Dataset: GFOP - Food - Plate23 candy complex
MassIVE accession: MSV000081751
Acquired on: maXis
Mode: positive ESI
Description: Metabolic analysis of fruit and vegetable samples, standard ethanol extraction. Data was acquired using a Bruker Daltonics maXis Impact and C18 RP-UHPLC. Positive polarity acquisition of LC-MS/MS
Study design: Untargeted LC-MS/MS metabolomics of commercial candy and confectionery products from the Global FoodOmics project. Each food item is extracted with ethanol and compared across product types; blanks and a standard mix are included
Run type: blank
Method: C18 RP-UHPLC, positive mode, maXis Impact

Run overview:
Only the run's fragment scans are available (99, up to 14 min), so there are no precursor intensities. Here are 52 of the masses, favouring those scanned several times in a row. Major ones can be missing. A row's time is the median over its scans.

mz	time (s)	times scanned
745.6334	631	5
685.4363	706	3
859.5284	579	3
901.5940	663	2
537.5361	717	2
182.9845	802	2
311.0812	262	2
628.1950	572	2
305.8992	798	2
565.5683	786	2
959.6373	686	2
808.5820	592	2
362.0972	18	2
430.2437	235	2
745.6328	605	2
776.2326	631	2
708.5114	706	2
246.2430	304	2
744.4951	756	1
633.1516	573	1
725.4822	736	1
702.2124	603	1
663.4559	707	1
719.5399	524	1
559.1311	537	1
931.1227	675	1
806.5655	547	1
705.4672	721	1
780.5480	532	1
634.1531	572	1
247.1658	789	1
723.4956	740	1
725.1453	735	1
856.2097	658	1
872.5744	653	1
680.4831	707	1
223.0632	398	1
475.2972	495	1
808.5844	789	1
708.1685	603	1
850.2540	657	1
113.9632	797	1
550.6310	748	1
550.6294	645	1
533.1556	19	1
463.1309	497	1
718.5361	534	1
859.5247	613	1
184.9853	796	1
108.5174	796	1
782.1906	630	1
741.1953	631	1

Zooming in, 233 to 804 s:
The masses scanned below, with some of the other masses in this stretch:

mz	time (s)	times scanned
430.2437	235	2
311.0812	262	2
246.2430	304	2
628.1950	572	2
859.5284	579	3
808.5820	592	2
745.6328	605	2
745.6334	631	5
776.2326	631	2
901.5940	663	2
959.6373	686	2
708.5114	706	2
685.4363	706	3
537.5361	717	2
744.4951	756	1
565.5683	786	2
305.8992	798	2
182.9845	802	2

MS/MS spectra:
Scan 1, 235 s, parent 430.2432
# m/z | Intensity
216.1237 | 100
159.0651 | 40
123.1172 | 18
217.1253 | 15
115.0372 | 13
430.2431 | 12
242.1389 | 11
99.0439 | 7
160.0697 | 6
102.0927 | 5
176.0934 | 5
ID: No confident match or formula.

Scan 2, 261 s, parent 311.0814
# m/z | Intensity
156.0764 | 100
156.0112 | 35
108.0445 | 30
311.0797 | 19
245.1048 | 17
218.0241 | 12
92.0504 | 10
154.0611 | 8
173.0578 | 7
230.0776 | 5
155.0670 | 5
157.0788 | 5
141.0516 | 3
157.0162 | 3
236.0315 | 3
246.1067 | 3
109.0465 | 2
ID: Likely Sulfadimethoxine, COc1cc(NS(=O)(=O)c2ccc(N)cc2)nc(OC)n1 (C12H14N4O4S, [M+H]+). Likely class: Benzene and substituted derivatives.
Candidates for C12H14N4O4S [M+H]+, with the chance of each: Sulfadimethoxine, COc1cc(NS(=O)(=O)c2ccc(N)cc2)nc(OC)n1 79%; sulphamoprine, COc1cc(OC)nc(NS(=O)(=O)c2ccc(N)cc2)n1 9%; Sulfadoxine, COc1ncnc(NS(=O)(=O)c2ccc(N)cc2)c1OC 5%; something else 7%
Peak formulas, by exact mass: m/z 311.0797 precursor; m/z 218.0241 C9H6N4OS+•; m/z 156.0764 C6H10N3O2+ (piece *Nc1cc(OC)nc(OC)n1); m/z 156.0112 C6H6NO2S+ (piece *S(=O)(=O)c1ccc(N)cc1); m/z 154.0611 C6H8N3O2+ (piece *Nc1cc(OC)nc(OC)n1); m/z 108.0445 C6H6NO+

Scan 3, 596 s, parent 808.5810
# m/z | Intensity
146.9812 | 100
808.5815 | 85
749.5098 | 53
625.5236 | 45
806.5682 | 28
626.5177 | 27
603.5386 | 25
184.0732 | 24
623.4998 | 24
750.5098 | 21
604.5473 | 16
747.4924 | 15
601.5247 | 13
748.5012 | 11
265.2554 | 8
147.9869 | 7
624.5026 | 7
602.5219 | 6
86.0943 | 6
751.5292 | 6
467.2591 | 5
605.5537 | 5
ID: Ion formula C44H84NNaO8P+; adduct and structure open. Likely class: Glycerophospholipids.
Peak formulas, by exact mass: m/z 808.5815 precursor; m/z 750.5098 C41H76NaO8P+•; m/z 749.5098 C41H75NaO8P+; m/z 146.9812 C2H5NaO4P+

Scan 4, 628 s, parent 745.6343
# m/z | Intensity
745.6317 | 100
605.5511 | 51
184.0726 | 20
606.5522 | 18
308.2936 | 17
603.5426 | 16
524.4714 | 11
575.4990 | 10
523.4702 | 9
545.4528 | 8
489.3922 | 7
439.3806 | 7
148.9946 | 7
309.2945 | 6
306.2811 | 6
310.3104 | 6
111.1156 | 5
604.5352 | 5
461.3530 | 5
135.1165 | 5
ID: Not annotated.

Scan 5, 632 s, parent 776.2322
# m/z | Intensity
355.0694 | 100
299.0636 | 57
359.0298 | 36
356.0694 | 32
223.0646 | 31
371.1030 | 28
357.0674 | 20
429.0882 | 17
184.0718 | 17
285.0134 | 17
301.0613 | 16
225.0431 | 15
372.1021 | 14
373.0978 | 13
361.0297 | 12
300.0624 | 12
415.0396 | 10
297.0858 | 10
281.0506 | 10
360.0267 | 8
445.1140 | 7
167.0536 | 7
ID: Reads as siloxane background ion.

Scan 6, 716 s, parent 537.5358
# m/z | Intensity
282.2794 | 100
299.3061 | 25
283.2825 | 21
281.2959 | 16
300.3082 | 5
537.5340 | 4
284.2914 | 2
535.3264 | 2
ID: Tentatively N-[2-(hexadecanoylamino)ethyl]hexadecanamide, CCCCCCCCCCCCCCCC(=O)NCCNC(=O)CCCCCCCCCCCCCCC or a related isomer (C34H68N2O2, [M+H]+). Likely class: Fatty Acyls.
Peak formulas, by exact mass: m/z 537.5340 precursor; m/z 299.3061 C18H39N2O+; m/z 282.2794 C18H36NO+; m/z 281.2959 C18H37N2+

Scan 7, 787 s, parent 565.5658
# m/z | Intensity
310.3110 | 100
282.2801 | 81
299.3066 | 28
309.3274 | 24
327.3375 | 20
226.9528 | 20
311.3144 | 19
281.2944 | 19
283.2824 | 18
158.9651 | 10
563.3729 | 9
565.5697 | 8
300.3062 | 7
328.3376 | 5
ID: Ion formula probably C36H73N2O2+. The call may need more than this one scan.

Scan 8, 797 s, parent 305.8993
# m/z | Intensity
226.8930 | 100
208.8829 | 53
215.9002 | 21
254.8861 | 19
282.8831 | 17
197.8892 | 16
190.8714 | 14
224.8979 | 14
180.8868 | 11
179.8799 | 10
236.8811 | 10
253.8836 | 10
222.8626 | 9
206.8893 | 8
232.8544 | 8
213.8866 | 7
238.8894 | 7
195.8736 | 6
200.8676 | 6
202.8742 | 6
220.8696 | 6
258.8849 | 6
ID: Reads as inorganic or metal-containing ion.

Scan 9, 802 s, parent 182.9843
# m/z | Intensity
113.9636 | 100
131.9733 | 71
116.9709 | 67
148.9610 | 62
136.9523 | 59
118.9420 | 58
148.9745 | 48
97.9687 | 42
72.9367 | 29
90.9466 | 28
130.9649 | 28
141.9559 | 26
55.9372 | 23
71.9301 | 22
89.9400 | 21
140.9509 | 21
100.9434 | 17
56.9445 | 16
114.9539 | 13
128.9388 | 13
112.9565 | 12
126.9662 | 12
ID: Reads as inorganic or metal-containing ion.

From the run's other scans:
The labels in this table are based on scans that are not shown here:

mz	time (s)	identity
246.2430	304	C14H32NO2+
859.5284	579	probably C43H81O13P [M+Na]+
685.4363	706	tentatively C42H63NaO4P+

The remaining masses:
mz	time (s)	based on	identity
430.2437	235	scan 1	unknown
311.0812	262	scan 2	likely Sulfadimethoxine, C12H14N4O4S [M+H]+, often an added standard
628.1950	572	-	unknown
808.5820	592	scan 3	C44H84NNaO8P+
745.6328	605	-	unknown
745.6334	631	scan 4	unknown
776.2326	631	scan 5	probably a siloxane background ion
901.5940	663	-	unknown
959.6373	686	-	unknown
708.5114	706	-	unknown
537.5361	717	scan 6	tentatively N-[2-(hexadecanoylamino)ethyl]hexadecanamide or an isomer, C34H68N2O2 [M+H]+, usually a lab contaminant
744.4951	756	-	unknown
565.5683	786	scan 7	tentatively C36H73N2O2+
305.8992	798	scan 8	probably an inorganic or metal-containing ion
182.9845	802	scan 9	probably an inorganic or metal-containing ion